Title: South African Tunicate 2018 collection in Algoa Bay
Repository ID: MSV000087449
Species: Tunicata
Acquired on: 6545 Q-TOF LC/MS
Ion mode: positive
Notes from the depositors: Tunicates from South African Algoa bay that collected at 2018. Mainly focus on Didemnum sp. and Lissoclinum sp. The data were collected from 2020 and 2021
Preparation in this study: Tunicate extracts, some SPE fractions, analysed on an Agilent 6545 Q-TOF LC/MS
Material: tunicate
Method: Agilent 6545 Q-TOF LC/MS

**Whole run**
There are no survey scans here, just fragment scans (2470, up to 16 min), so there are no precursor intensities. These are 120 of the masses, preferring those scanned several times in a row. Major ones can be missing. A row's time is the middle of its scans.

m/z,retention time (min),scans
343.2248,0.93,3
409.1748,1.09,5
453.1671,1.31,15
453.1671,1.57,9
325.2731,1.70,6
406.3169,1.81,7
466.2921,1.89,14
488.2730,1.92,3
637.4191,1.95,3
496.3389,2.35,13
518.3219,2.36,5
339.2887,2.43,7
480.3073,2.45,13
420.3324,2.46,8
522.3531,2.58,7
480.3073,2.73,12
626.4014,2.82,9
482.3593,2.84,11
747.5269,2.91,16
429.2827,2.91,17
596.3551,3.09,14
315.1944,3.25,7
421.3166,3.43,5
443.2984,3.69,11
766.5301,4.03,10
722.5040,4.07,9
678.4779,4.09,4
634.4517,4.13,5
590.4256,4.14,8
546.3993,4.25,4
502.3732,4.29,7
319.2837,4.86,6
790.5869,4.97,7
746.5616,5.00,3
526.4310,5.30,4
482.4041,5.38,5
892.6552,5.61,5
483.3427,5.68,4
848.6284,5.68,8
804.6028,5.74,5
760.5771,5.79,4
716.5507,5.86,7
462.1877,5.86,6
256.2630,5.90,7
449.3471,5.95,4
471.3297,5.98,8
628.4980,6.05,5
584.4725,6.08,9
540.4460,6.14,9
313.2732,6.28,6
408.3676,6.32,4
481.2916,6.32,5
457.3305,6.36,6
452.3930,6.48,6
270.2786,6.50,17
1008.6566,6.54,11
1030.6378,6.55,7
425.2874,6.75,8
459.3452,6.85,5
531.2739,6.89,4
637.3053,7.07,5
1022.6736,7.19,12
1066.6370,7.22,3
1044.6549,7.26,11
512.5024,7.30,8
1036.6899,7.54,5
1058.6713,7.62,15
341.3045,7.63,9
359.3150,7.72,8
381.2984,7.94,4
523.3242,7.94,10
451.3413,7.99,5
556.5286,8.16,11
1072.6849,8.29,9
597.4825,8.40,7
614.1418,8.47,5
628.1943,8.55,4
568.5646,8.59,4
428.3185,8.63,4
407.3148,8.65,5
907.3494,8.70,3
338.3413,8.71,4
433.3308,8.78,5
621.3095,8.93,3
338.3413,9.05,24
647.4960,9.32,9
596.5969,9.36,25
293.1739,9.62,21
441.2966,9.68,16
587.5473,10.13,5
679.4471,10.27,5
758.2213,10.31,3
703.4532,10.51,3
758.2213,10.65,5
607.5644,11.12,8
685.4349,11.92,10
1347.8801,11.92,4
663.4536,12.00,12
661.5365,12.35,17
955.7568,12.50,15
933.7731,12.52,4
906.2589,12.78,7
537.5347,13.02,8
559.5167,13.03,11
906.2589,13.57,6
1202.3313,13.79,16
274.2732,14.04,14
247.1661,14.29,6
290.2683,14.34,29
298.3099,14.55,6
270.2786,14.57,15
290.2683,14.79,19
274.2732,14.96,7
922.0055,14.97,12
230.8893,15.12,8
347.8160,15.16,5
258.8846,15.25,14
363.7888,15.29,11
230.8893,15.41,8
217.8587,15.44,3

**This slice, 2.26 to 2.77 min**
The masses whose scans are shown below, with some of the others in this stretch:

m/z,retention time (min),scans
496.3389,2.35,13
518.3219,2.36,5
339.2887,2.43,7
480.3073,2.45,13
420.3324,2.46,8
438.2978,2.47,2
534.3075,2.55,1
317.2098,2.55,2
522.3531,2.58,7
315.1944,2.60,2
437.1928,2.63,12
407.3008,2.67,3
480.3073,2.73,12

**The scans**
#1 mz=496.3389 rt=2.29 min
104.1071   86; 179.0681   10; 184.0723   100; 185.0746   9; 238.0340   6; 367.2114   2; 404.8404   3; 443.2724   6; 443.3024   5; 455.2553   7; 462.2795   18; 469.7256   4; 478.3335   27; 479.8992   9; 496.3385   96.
Level 3: LPC 16:0 | C24H50NO7P | [M+H]+.
Peak assignments: 496.3385 = C24H51NO7P+ (precursor) | 184.0723 = C5H15NO4P+ | 104.1071 = C5H14NO+

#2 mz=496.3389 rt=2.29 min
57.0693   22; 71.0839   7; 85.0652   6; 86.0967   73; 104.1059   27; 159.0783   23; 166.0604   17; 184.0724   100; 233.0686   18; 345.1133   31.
[M+H]+ of LPC 16:0, C24H50NO7P (rule-based lipid annotation). Branching and the place of the chain on the backbone are not determined.
Peak assignments: 184.0724 = C5H15NO4P+ | 104.1059 = C5H14NO+ | 86.0967 = C5H12N+ | 85.0652 = C5H9O+ | 57.0693 = C4H9+

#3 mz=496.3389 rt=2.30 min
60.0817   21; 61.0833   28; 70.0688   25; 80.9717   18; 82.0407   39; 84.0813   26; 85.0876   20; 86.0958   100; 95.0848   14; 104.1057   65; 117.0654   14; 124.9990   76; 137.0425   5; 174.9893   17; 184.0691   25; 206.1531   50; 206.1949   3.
Ion formula C24H51NO7P+; adduct and structure open. Likely class: Glycerophospholipids.
Peak assignments: 206.1531 = C13H20NO+ | 124.9990 = C2H6O4P+ | 95.0848 = C7H11+ | 86.0958 = C5H12N+ | 84.0813 = C5H10N+ | 60.0817 = C3H10N+

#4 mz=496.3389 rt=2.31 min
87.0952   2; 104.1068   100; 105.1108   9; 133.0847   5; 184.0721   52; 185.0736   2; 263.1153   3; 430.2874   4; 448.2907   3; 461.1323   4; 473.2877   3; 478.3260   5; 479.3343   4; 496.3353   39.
lysophosphatidylcholine; LPC 16:0; C24H50NO7P; [M+H]+.
Peak assignments: 496.3353 = C24H51NO7P+ (precursor) | 104.1068 = C5H14NO+

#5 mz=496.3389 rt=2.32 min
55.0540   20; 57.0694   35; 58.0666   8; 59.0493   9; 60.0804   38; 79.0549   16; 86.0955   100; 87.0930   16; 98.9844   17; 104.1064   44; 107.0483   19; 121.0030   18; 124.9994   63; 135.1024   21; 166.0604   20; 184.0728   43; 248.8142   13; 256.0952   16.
Fragments are those of a lysophosphatidylcholine. Mass fits LPC 16:0, C24H50NO7P, as [M+H]+. Branching and the place of the chain on the backbone are not determined.
Peak assignments: 256.0952 = C8H19NO6P+ | 184.0728 = C5H15NO4P+ | 135.1024 = C6H15O3+ | 124.9994 = C2H6O4P+ | 107.0483 = C7H7O+ | 104.1064 = C5H14NO+ | 98.9844 = H4O4P+ | 86.0955 = C5H12N+ | 79.0549 = C6H7+ | 60.0804 = C3H10N+ | 59.0493 = C3H7O+ | 57.0694 = C4H9+ | 55.0540 = C4H7+

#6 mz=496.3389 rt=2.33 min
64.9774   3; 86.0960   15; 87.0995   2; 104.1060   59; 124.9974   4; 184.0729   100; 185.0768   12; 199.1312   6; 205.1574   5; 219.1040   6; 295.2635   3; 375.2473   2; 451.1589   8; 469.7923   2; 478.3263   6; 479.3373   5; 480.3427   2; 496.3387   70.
Lipid: LPC 16:0 (C24H50NO7P, [M+H]+). The spectrum gives chain length, not branching or attachment site.
Peak assignments: 496.3387 = C24H51NO7P+ (precursor) | 478.3263 = C24H49NO6P+ loss of H2O | 184.0729 = C5H15NO4P+ | 104.1060 = C5H14NO+ | 86.0960 = C5H12N+

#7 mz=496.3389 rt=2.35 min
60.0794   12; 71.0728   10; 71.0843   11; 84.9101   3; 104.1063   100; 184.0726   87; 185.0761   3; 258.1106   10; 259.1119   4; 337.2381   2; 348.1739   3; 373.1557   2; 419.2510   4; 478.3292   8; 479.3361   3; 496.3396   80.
lysophosphatidylcholine; LPC 16:0; C24H50NO7P; [M+H]+. Branching and the place of the chain on the backbone are not determined.
Peak assignments: 496.3396 = C24H51NO7P+ (precursor) | 478.3292 = C24H49NO6P+ loss of H2O | 258.1106 = C8H21NO6P+ | 184.0726 = C5H15NO4P+ | 104.1063 = C5H14NO+

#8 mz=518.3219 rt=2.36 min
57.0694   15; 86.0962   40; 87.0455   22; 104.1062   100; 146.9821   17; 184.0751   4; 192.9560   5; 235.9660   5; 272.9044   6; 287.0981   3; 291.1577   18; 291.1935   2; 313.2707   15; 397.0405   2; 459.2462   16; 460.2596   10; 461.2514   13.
Elutes with scan 1, and the two masses fit one molecule, C24H50NO7P, as [M+H]+ there and [M+Na]+ here. Level 3: C24H50NO7P | [M+Na]+ | LPC 16:0 or isomer.
Peak assignments: 459.2462 = C21H41NaO7P+ loss of C3H9N | 146.9821 = C2H5NaO4P+ | 104.1062 = C5H14NO+ | 86.0962 = C5H12N+ | 57.0694 = C4H9+

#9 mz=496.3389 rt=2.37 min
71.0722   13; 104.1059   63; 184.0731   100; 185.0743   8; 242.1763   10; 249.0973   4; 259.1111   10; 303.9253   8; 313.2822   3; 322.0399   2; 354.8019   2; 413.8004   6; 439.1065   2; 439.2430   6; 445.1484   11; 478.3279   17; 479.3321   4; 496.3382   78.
lysophosphatidylcholine; LPC 16:0; C24H50NO7P; [M+H]+.
Peak assignments: 496.3382 = C24H51NO7P+ (precursor) | 478.3279 = C24H49NO6P+ loss of H2O | 242.1763 = C13H24NO3+ | 184.0731 = C5H15NO4P+

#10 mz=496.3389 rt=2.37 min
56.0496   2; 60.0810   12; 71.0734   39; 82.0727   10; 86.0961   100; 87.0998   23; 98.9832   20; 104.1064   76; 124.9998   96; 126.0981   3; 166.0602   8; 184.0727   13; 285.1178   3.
Lipid LPC 16:0 (C24H50NO7P, [M+H]+), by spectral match.
Peak assignments: 184.0727 = C5H15NO4P+ | 124.9998 = C2H6O4P+ | 104.1064 = C5H14NO+ | 98.9832 = H4O4P+ | 86.0961 = C5H12N+ | 60.0810 = C3H10N+

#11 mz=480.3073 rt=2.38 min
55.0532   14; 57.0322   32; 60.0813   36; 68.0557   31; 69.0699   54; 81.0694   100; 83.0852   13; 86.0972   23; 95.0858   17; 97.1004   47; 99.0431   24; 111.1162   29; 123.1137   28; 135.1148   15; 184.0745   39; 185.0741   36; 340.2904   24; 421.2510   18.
Ion formula C23H47NO7P+; adduct and structure open.
Peak assignments: 111.1162 = C8H15+ | 99.0431 = C5H7O2+ | 97.1004 = C7H13+ | 95.0858 = C7H11+ | 86.0972 = C5H12N+ | 83.0852 = C6H11+ | 81.0694 = C6H9+ | 69.0699 = C5H9+ | 60.0813 = C3H10N+ | 55.0532 = C4H7+

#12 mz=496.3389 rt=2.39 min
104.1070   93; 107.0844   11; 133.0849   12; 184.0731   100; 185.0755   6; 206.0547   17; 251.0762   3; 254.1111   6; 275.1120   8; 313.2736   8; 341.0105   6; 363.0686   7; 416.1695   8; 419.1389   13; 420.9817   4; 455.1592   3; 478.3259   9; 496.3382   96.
Level 3: LPC 16:0 | C24H50NO7P | [M+H]+. Branching and the place of the chain on the backbone are not determined.
Peak assignments: 496.3382 = C24H51NO7P+ (precursor) | 313.2736 = C19H37O3+ loss of C5H14NO4P | 184.0731 = C5H15NO4P+ | 104.1070 = C5H14NO+

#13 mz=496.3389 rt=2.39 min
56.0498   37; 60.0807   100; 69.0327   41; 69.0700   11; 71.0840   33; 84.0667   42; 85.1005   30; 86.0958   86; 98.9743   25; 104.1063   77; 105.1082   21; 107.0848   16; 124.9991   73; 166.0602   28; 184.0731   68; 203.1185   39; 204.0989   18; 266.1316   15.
LPC 16:0, C24H50NO7P, [M+H]+; lysophosphatidylcholine by its class-specific fragments.
Peak assignments: 184.0731 = C5H15NO4P+ | 124.9991 = C2H6O4P+ | 107.0848 = C8H11+ | 104.1063 = C5H14NO+ | 86.0958 = C5H12N+ | 85.1005 = C6H13+ | 69.0700 = C5H9+ | 69.0327 = C4H5O+ | 60.0807 = C3H10N+ | 56.0498 = C3H6N+

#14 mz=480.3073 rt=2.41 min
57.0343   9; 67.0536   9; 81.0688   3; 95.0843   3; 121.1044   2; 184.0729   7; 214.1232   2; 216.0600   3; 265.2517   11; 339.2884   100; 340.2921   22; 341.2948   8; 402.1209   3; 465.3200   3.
Ion formula C23H47NO7P+; adduct and structure open.
Peak assignments: 339.2884 = C21H39O3+ loss of C2H8NO4P | 265.2517 = C18H33O+ | 184.0729 = C5H15NO4P+ | 67.0536 = C5H7+ | 57.0343 = C3H5O+

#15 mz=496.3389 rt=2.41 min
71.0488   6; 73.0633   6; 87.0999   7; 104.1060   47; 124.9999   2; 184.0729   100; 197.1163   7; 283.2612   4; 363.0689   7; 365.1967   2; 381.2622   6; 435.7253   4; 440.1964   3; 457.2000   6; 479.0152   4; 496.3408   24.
Fragments are those of a lysophosphatidylcholine. Mass fits LPC 16:0, C24H50NO7P, as [M+H]+. Branching and the place of the chain on the backbone are not determined.
Peak assignments: 496.3408 = C24H51NO7P+ (precursor) | 197.1163 = C11H17O3+ | 184.0729 = C5H15NO4P+ | 104.1060 = C5H14NO+ | 71.0488 = C4H7O+

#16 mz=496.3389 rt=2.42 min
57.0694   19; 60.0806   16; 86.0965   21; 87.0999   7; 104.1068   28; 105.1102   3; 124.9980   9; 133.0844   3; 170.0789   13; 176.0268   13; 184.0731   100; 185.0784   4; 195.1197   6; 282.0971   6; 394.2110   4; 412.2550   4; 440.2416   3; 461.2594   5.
Fragments are those of a lysophosphatidylcholine. Mass fits LPC 16:0, C24H50NO7P, as [M+H]+.
Peak assignments: 184.0731 = C5H15NO4P+ | 104.1068 = C5H14NO+ | 86.0965 = C5H12N+ | 60.0806 = C3H10N+ | 57.0694 = C4H9+

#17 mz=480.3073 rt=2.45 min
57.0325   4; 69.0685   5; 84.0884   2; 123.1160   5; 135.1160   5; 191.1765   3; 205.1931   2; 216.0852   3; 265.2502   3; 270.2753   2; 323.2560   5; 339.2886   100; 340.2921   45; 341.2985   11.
Fragments are those of a lysophosphatidylethanolamine. Mass fits LPE 18:1, C23H46NO7P, as [M+H]+.
Peak assignments: 339.2886 = C21H39O3+ loss of C2H8NO4P | 323.2560 = C20H35O3+ | 135.1160 = C10H15+ | 123.1160 = C9H15+

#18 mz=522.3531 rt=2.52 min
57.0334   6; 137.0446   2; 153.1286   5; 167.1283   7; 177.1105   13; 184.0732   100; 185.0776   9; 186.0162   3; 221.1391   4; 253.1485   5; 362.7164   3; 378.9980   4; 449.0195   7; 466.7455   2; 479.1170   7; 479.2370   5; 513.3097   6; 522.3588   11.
Best ion formula, uncertain: C26H53NO7P+.
Peak assignments: 522.3588 = C26H53NO7P+ (precursor) | 184.0732 = C5H15NO4P+ | 57.0334 = C3H5O+

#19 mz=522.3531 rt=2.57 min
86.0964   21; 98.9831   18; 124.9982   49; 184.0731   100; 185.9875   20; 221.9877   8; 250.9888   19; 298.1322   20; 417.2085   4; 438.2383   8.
Ion formula C26H53NO7P+; adduct and structure open.

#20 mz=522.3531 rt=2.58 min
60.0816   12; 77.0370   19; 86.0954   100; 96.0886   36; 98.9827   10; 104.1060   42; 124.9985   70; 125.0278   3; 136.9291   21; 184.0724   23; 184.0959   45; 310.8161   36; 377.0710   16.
Best ion formula, uncertain: C26H53NO7P+. Likely class: Glycerophospholipids.
Peak assignments: 184.0959 = C9H14NO3+ | 184.0724 = C5H15NO4P+ | 104.1060 = C5H14NO+ | 86.0954 = C5H12N+ | 60.0816 = C3H10N+

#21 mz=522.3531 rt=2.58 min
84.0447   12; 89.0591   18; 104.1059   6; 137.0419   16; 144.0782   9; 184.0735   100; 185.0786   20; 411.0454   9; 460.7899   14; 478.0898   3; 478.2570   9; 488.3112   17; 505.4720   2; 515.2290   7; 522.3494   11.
lysophosphatidylcholine; LPC 18:1; C26H52NO7P; [M+H]+.
Peak assignments: 522.3494 = C26H53NO7P+ (precursor) | 488.3112 = C25H47NO6P+ | 184.0735 = C5H15NO4P+ | 84.0447 = C4H6NO+

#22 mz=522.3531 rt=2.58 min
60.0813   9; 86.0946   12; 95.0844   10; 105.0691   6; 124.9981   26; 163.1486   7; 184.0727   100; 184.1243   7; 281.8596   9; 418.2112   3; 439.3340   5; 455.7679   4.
Ion formula C26H53NO7P+; adduct and structure open.
Peak assignments: 184.0727 = C5H15NO4P+ | 163.1486 = C12H19+ | 105.0691 = C8H9+ | 60.0813 = C3H10N+

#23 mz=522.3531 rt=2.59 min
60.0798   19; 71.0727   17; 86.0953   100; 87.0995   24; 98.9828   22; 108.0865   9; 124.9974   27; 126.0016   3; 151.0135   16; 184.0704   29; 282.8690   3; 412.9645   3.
Ion formula C26H53NO7P+; adduct and structure open. A better scan would help confirm this.

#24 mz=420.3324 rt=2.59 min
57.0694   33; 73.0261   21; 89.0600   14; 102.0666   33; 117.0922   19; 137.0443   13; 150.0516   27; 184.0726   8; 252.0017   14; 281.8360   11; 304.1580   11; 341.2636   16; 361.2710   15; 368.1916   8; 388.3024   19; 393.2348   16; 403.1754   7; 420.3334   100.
Best ion formula, uncertain: C22H46NO6+. A better scan would help confirm this.

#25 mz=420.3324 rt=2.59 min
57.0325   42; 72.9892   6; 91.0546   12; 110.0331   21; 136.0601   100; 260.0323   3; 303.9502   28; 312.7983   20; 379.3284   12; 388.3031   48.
Best ion formula, uncertain: C22H46NO6+.
Peak assignments: 91.0546 = C7H7+ | 57.0325 = C3H5O+

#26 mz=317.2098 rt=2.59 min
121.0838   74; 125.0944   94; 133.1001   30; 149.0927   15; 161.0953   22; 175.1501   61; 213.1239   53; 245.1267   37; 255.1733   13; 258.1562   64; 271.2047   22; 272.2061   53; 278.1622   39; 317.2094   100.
Ion formula C20H29O3+; adduct and structure open. A better scan would help confirm this. Some main peaks are unassigned, so the spectrum may be mixed.

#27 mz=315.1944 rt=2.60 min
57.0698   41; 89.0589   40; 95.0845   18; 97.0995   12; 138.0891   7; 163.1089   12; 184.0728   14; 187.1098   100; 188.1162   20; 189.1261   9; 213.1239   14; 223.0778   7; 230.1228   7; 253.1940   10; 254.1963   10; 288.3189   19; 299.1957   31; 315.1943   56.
Ion formula C20H27O3+; adduct and structure open. A better scan would help confirm this. Some main peaks are unassigned, so the spectrum may be mixed.

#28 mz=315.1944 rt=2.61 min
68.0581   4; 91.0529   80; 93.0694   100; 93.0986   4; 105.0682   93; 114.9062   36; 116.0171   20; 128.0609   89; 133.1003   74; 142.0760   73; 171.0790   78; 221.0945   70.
Best ion formula, uncertain: C20H27O3+. A better scan would help confirm this.

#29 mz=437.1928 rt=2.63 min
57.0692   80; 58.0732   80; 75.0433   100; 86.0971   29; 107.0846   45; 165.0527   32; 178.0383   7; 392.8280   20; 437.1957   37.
By mass alone: 107.0846 C8H11+, 86.0971 C5H12N+, 75.0433 C3H7O2+, 57.0692 C4H9+.

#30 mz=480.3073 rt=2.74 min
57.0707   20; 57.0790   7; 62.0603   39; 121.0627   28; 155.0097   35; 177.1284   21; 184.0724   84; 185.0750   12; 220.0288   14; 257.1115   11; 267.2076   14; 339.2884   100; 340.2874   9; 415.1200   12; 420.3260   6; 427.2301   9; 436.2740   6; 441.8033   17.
Ion formula C23H47NO7P+; adduct and structure open.
Peak assignments: 339.2884 = C21H39O3+ loss of C2H8NO4P | 267.2076 = C13H32O3P+ | 184.0724 = C5H15NO4P+ | 155.0097 = C3H8O5P+ | 62.0603 = C2H8NO+ | 57.0707 = C4H9+

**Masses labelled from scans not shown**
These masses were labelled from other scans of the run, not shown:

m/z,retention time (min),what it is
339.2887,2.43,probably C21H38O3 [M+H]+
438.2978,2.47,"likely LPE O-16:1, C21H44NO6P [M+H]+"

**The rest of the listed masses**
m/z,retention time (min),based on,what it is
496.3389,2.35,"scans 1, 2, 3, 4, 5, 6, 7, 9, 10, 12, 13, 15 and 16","LPC 16:0, C24H50NO7P [M+H]+"
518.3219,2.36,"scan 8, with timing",probably [M+Na]+ of the molecule that gives 496.3389 (LPC 16:0)
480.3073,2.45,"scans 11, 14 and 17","LPE 18:1, C23H46NO7P [M+H]+"
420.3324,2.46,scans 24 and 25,tentatively C22H46NO6+
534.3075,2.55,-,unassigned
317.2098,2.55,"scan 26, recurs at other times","probably C20H29O3+ (the spectrum may be mixed) (perhaps background, or a peak's tail)"
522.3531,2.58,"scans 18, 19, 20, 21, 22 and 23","LPC 18:1, C26H52NO7P [M+H]+"
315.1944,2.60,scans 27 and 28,probably C20H27O3+ (the spectrum may be mixed)
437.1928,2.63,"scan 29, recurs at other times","unassigned (perhaps background, or a peak's tail)"
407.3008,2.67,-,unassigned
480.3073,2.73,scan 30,C23H47NO7P+

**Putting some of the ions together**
- At 2.35 min, 2 masses probably come from one molecule, LPC 16:0 (C24H50NO7P): 496.3389 [M+H]+ and 518.3219 [M+Na]+.